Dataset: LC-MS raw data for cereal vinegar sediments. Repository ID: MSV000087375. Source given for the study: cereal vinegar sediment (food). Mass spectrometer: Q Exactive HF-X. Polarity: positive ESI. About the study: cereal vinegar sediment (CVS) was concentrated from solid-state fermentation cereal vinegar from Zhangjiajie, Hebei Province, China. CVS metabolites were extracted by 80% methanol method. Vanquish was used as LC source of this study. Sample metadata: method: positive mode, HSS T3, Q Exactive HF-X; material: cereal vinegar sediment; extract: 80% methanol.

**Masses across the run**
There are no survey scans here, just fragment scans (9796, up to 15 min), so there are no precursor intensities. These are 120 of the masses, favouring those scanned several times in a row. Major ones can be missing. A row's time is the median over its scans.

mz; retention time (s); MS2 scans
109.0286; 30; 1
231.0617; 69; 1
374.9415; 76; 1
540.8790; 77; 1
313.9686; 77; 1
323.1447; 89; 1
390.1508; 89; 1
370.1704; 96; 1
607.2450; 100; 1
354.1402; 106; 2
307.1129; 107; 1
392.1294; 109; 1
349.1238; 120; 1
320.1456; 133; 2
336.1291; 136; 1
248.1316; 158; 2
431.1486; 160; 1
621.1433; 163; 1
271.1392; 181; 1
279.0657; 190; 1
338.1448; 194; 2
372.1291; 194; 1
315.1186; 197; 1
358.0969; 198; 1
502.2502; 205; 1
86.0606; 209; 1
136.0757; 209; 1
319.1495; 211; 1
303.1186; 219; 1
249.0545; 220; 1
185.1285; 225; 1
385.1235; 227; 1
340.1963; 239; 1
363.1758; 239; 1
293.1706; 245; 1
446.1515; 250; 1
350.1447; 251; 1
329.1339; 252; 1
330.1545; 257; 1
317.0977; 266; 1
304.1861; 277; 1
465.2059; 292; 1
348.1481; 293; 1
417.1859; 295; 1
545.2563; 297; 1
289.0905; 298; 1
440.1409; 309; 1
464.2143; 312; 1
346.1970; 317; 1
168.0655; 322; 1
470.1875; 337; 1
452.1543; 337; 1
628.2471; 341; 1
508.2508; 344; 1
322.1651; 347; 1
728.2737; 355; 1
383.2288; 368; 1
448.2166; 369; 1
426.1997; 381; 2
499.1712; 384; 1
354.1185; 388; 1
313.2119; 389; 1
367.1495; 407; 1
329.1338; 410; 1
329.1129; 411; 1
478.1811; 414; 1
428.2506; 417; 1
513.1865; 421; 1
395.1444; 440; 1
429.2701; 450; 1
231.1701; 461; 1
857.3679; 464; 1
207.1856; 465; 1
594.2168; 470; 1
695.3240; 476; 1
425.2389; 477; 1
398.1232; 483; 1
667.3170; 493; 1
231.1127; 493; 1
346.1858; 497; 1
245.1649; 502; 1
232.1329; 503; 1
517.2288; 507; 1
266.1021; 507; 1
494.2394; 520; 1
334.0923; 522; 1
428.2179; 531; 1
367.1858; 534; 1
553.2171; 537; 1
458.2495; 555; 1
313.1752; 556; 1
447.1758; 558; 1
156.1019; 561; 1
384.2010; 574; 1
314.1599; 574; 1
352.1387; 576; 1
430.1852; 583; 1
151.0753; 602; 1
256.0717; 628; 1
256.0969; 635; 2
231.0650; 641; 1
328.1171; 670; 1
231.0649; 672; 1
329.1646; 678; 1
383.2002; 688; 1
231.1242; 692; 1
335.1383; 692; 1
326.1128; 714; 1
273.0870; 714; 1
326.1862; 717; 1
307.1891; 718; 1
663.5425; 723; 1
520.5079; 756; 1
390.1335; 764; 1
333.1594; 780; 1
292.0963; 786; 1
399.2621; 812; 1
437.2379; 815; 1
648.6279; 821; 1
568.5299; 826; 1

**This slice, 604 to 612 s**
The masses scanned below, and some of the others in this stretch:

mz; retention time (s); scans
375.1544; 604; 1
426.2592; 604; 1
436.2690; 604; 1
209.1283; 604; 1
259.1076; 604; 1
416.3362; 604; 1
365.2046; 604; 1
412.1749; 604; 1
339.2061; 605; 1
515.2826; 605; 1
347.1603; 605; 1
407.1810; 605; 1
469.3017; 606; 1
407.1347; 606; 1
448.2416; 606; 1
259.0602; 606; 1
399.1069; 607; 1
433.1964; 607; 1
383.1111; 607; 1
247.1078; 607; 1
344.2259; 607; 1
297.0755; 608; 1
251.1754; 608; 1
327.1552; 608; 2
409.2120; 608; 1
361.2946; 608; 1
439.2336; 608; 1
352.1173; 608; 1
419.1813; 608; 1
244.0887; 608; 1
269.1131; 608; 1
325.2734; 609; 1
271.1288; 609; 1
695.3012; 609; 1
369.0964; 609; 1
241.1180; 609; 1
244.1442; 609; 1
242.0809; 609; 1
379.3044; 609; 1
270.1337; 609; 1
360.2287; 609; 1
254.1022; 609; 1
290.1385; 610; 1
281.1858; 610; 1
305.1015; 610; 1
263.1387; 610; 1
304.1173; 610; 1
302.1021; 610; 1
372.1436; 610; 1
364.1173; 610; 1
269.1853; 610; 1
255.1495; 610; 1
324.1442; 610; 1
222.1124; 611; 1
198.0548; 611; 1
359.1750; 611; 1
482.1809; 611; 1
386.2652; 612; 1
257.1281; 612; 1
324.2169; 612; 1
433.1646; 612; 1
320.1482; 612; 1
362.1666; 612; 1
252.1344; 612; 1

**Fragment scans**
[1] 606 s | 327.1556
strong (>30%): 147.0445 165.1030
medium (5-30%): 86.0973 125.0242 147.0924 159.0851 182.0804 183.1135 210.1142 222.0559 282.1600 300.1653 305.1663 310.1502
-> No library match. Formula candidates: C15H23N2O6+, score 0.46. Precursor loses C6H10O5 to 165.1030. By mass alone: 165.1030 C9H13N2O+, 147.0924 C9H11N2+, 125.0242 C6H5O3+, 86.0973 C5H12N+.

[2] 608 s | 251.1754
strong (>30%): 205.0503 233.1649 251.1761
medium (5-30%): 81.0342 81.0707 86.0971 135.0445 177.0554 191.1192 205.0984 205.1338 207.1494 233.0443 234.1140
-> Tentative composition C14H23N2O2+. The call may need more than this one scan.
Fragment ions:
- 81.0342 C5H5O+
- 81.0707 C6H9+
- 86.0971 C5H12N+
- 135.0445 C8H7O2+
- 191.1192 C11H15N2O+ (loss of C3H8O)
- 205.1338 C12H17N2O+ (loss of C2H6O)
- 207.1494 C12H19N2O+ (loss of C2H4O)
- 233.1649 C14H21N2O+ (loss of H2O)
- 251.1761 C14H23N2O2+ (precursor)

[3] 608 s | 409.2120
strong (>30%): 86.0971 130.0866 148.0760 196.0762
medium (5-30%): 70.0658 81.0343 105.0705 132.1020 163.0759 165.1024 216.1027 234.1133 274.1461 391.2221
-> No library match. Formula candidates: C24H29N2O4+, score 0.73. Top candidate: [M+H]+ of C24H28N2O4. Assuming C24H29N2O4+: fragments: 274.1461 C16H20NO3+, 234.1133 C13H16NO3+, 216.1027 C13H14NO2+, 196.0762 C13H10NO+, 165.1024 C9H13N2O+, 163.0759 C10H11O2+, 148.0760 C9H10NO+, 132.1020 C6H14NO2+, 130.0866 C6H12NO2+, 105.0705 C8H9+, 86.0971 C5H12N+, 81.0343 C5H5O+, 70.0658 C4H8N+.

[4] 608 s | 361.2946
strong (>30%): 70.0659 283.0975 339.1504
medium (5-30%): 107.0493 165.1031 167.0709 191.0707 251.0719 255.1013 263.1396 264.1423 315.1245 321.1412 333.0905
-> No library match. No confident formula. By mass alone: 107.0493 C7H7O+, 70.0659 C4H8N+. Commonly read as 70.0659 (proline immonium), though other structures fit.

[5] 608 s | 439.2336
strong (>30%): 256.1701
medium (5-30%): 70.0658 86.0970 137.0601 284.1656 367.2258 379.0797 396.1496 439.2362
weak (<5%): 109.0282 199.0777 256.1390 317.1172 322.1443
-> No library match. No confident formula. By mass alone: 86.0970 C5H12N+, 70.0658 C4H8N+.

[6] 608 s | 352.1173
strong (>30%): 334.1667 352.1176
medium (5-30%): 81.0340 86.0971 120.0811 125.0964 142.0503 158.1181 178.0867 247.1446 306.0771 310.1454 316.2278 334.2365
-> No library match. No confident formula. Precursor loses C2H6O to 306.0771. By mass alone: 158.1181 C8H16NO2+, 142.0503 C6H8NO3+, 125.0964 C8H13O+, 120.0811 C8H10N+, 86.0971 C5H12N+, 81.0340 C5H5O+. Commonly read as 120.0811 (phenylalanine immonium), 86.0971 (leucine or isoleucine immonium), though other structures fit.

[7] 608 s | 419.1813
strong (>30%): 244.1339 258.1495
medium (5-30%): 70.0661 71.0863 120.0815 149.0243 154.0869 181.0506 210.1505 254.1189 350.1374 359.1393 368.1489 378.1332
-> Tentative composition C21H27N2O7+.
Fragment ions:
- 70.0661 C4H8N+
- 71.0863 C5H11+
- 120.0815 C8H10N+
- 149.0243 C8H5O3+
- 154.0869 C8H12NO2+
- 181.0506 C9H9O4+
- 210.1505 C12H20NO2+
- 244.1339 C15H18NO2+
- 254.1189 C16H16NO2+
- 258.1495 C16H20NO2+
- 350.1374 C18H22O7+•

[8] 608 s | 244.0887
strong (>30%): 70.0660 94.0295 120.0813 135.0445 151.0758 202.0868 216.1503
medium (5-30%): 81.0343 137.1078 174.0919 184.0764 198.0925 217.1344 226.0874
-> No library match. No confident formula.

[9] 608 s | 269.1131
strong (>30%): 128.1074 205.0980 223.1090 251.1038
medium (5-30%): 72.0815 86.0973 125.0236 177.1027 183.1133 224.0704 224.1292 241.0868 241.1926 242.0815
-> Ion formula C12H17N2O5+; adduct and structure open.
Fragment ions:
- 72.0815 C4H10N+
- 86.0973 C5H12N+
- 125.0236 C6H5O3+
- 128.1074 C7H14NO+
- 177.1027 C10H13N2O+ (loss of C2H4O4)
- 183.1133 C9H15N2O2+ (loss of C3H2O3)
- 205.0980 C11H13N2O2+ (loss of CH2O2 + H2O)
- 223.1090 C11H15N2O3+ (loss of CH2O2)
- 251.1038 C12H15N2O4+ (loss of H2O)

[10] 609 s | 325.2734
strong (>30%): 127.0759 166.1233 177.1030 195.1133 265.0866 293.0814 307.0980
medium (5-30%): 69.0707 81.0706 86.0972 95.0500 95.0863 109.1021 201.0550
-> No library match. No confident formula. By mass alone: 127.0759 C7H11O2+, 109.1021 C8H13+, 95.0863 C7H11+, 95.0500 C6H7O+, 86.0972 C5H12N+, 81.0706 C6H9+, 69.0707 C5H9+. Commonly read as 86.0972 (leucine or isoleucine immonium), though other structures fit.

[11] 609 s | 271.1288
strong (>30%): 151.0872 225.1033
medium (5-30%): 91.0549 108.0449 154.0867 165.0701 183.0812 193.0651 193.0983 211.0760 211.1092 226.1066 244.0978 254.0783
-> Tentative composition C12H19N2O5+. This ion alone may not settle the call.

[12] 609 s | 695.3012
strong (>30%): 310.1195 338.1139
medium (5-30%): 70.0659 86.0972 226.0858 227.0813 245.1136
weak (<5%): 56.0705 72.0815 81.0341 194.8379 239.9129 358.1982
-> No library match. No confident formula. By mass alone: 86.0972 C5H12N+, 70.0659 C4H8N+. Commonly read as 70.0659 (proline immonium), though other structures fit.

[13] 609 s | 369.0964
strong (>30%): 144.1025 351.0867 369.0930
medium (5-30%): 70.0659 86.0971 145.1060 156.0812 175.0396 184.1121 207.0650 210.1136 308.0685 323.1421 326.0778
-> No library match. No confident formula. Precursor loses H2O to 351.0867. By mass alone: 156.0812 C11H10N+, 144.1025 C7H14NO2+, 86.0971 C5H12N+, 70.0659 C4H8N+. Commonly read as 86.0971 (leucine or isoleucine immonium), 70.0659 (proline immonium), though other structures fit.

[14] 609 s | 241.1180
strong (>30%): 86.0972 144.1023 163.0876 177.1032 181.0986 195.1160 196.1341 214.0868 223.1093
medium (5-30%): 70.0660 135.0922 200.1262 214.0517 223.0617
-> Ion C11H17N2O4+, likely [M+H]+ of C11H16N2O4; structure open.
Fragment ions:
- 70.0660 C4H8N+
- 86.0972 C5H12N+
- 135.0922 C8H11N2+
- 144.1023 C7H14NO2+ (loss of C4H3NO2)
- 163.0876 C9H11N2O+ (loss of C2H6O3)
- 177.1032 C10H13N2O+ (loss of CH2O2 + H2O)
- 181.0986 C9H13N2O2+ (loss of C2H4O2)
- 223.1093 C11H15N2O3+ (loss of H2O)

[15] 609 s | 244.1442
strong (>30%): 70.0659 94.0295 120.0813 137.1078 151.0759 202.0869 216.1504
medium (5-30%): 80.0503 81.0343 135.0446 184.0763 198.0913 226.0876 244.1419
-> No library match. No confident formula. Precursor loses CO to 216.1504. By mass alone: 137.1078 C8H13N2+, 120.0813 C8H10N+, 94.0295 C5H4NO+, 81.0343 C5H5O+, 80.0503 C5H6N+, 70.0659 C4H8N+. Commonly read as 120.0813 (phenylalanine immonium), 70.0659 (proline immonium), though other structures fit.

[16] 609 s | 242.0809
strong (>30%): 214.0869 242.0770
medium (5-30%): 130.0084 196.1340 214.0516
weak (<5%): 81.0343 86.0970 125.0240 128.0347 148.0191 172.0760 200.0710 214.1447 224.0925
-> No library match. No confident formula. Precursor loses CO to 214.0869, C2H4 to 214.0516. By mass alone: 128.0347 C5H6NO3+, 125.0240 C6H5O3+, 86.0970 C5H12N+, 81.0343 C5H5O+.

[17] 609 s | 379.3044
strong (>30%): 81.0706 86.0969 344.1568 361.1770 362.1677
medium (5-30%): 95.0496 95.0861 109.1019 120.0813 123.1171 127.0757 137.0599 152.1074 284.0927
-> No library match. No confident formula. By mass alone: 152.1074 C9H14NO+, 127.0757 C7H11O2+, 123.1171 C9H15+, 120.0813 C8H10N+, 109.1019 C8H13+, 95.0861 C7H11+, 95.0496 C6H7O+, 86.0969 C5H12N+, 81.0706 C6H9+. Commonly read as 120.0813 (phenylalanine immonium), 86.0969 (leucine or isoleucine immonium), though other structures fit.

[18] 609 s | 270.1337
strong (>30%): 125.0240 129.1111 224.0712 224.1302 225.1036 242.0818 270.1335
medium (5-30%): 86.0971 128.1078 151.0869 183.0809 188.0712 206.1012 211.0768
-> Ion C13H20NO5+, likely [M+H]+ of C13H19NO5; structure open.

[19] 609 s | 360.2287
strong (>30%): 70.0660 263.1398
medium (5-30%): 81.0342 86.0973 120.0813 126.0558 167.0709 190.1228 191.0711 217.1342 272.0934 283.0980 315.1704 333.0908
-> Likely metal adduct ion.

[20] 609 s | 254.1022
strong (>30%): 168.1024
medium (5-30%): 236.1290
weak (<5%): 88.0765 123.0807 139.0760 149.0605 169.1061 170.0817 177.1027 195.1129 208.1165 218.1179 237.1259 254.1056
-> Tentative composition C12H16NO5+. This ion alone may not settle the call.
Fragment ions:
- 168.1024 C9H14NO2+ (loss of C3H2O3)
- 254.1056 C12H16NO5+ (precursor)

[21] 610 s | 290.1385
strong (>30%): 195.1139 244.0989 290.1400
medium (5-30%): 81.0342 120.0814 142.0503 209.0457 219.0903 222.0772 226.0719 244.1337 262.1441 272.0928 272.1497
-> Ion C16H20NO4+, likely [M+H]+ of C16H19NO4; structure open.
Fragment ions:
- 81.0342 C5H5O+
- 120.0814 C8H10N+
- 142.0503 C6H8NO3+
- 219.0903 C12H13NO3+•
- 222.0772 C11H12NO4+ (loss of C5H8)
- 244.0989 C14H14NO3+ (loss of C2H6O)
- 244.1337 C15H18NO2+ (loss of CH2O2)
- 262.1441 C15H20NO3+ (loss of CO)
- 290.1400 C16H20NO4+ (precursor)

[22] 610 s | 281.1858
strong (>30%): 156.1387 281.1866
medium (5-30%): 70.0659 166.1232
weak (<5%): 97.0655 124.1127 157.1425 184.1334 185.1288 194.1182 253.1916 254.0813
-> Ion C15H25N2O3+, likely [M+H]+ of C15H24N2O3; structure open. Likely class: Carboxylic acids and derivatives.
Fragment ions:
- 70.0659 C4H8N+
- 156.1387 C9H18NO+
- 166.1232 C10H16NO+
- 253.1916 C14H25N2O2+ (loss of CO)
- 281.1866 C15H25N2O3+ (precursor)

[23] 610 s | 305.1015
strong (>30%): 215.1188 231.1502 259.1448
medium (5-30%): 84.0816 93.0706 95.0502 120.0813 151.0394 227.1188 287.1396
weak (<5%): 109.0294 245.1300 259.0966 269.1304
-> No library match. No confident formula. By mass alone: 120.0813 C8H10N+, 93.0706 C7H9+, 84.0816 C5H10N+. Commonly read as 120.0813 (phenylalanine immonium), though other structures fit.

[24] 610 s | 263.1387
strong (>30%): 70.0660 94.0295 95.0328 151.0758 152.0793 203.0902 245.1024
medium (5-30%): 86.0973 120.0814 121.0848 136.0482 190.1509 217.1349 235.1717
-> Tentative composition C14H19N2O3+.

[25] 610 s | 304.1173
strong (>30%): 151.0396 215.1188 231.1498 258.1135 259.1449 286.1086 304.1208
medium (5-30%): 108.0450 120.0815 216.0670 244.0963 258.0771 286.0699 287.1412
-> Reads as calcium adduct ion (CaC10H22N3O5+).

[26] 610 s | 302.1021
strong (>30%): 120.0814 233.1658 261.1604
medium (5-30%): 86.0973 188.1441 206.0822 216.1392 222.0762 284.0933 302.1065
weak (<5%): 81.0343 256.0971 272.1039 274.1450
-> Tentative composition C16H16NO5+. Some main peaks are unassigned, so the spectrum may be mixed.

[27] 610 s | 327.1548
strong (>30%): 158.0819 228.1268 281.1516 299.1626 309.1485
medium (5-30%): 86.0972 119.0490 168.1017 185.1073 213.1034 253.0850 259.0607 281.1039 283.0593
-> Tentative composition C15H23N2O6+. This scan alone may not settle the call.
Fragment ions:
- 86.0972 C5H12N+
- 119.0490 C8H7O+
- 158.0819 C7H12NO3+
- 168.1017 C9H14NO2+
- 185.1073 C12H13N2+
- 213.1034 C13H13N2O+
- 228.1268 C14H16N2O+•
- 281.1039 C14H17O6+ (loss of CH6N2)
- 281.1516 C14H21N2O4+ (loss of CH2O2)
- 299.1626 C14H23N2O5+ (loss of CO)

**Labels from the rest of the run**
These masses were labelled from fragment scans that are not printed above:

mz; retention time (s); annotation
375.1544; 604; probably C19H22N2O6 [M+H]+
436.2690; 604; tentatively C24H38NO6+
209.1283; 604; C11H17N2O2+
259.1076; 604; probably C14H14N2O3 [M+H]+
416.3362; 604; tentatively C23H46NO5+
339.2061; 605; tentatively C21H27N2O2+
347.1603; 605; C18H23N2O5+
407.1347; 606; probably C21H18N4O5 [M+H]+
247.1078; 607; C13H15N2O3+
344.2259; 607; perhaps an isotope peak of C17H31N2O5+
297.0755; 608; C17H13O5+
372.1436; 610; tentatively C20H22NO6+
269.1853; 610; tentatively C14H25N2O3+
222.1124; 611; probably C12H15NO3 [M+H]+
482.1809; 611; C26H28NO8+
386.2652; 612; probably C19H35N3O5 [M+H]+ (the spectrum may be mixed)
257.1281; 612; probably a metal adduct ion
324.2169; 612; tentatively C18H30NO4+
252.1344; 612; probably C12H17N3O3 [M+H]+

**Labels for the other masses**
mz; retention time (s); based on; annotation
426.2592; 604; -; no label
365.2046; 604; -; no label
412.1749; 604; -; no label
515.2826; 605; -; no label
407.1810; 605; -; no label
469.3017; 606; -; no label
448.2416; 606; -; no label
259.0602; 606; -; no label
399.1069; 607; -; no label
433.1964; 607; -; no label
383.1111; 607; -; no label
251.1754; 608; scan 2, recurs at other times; tentatively C14H23N2O2+ (perhaps background, or a peak's tail)
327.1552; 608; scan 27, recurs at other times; tentatively C15H23N2O6+ (perhaps background, or a peak's tail)
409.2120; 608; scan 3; no label
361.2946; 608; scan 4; no label
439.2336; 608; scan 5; no label
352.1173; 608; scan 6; no label
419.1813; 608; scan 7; tentatively C21H27N2O7+
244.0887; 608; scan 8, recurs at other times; no label (perhaps background, or a peak's tail)
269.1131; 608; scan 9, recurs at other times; C12H17N2O5+ (perhaps background, or a peak's tail)
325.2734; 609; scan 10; no label
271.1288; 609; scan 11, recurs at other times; tentatively C12H19N2O5+ (perhaps background, or a peak's tail)
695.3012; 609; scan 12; no label
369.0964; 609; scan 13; no label
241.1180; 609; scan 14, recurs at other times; probably C11H16N2O4 [M+H]+ (perhaps background, or a peak's tail)
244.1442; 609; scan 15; no label
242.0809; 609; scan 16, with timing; probably [M+H-NH3]+ of the molecule that gives 259.1076 (C14H14N2O3)
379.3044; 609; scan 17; no label
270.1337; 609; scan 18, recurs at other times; probably C13H19NO5 [M+H]+ (perhaps background, or a peak's tail)
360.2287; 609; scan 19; probably a metal adduct ion
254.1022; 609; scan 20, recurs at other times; tentatively C12H16NO5+ (perhaps background, or a peak's tail)
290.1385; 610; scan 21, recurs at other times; probably C16H19NO4 [M+H]+ (perhaps background, or a peak's tail)
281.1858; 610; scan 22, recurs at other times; probably C15H24N2O3 [M+H]+ (perhaps background, or a peak's tail)
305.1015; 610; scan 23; no label
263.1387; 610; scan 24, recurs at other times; tentatively C14H19N2O3+ (perhaps background, or a peak's tail)
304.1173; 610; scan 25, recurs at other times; probably a calcium adduct ion (perhaps background, or a peak's tail)
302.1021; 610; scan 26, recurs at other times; tentatively C16H16NO5+ (the spectrum may be mixed) (perhaps background, or a peak's tail)
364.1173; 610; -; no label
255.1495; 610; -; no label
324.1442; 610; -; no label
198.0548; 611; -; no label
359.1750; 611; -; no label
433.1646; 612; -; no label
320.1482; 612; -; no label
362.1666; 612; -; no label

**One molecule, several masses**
- At 604 s, 2 masses probably come from one molecule, C14H14N2O3: 259.1076 [M+H]+ and 242.0809 [M+H-NH3]+.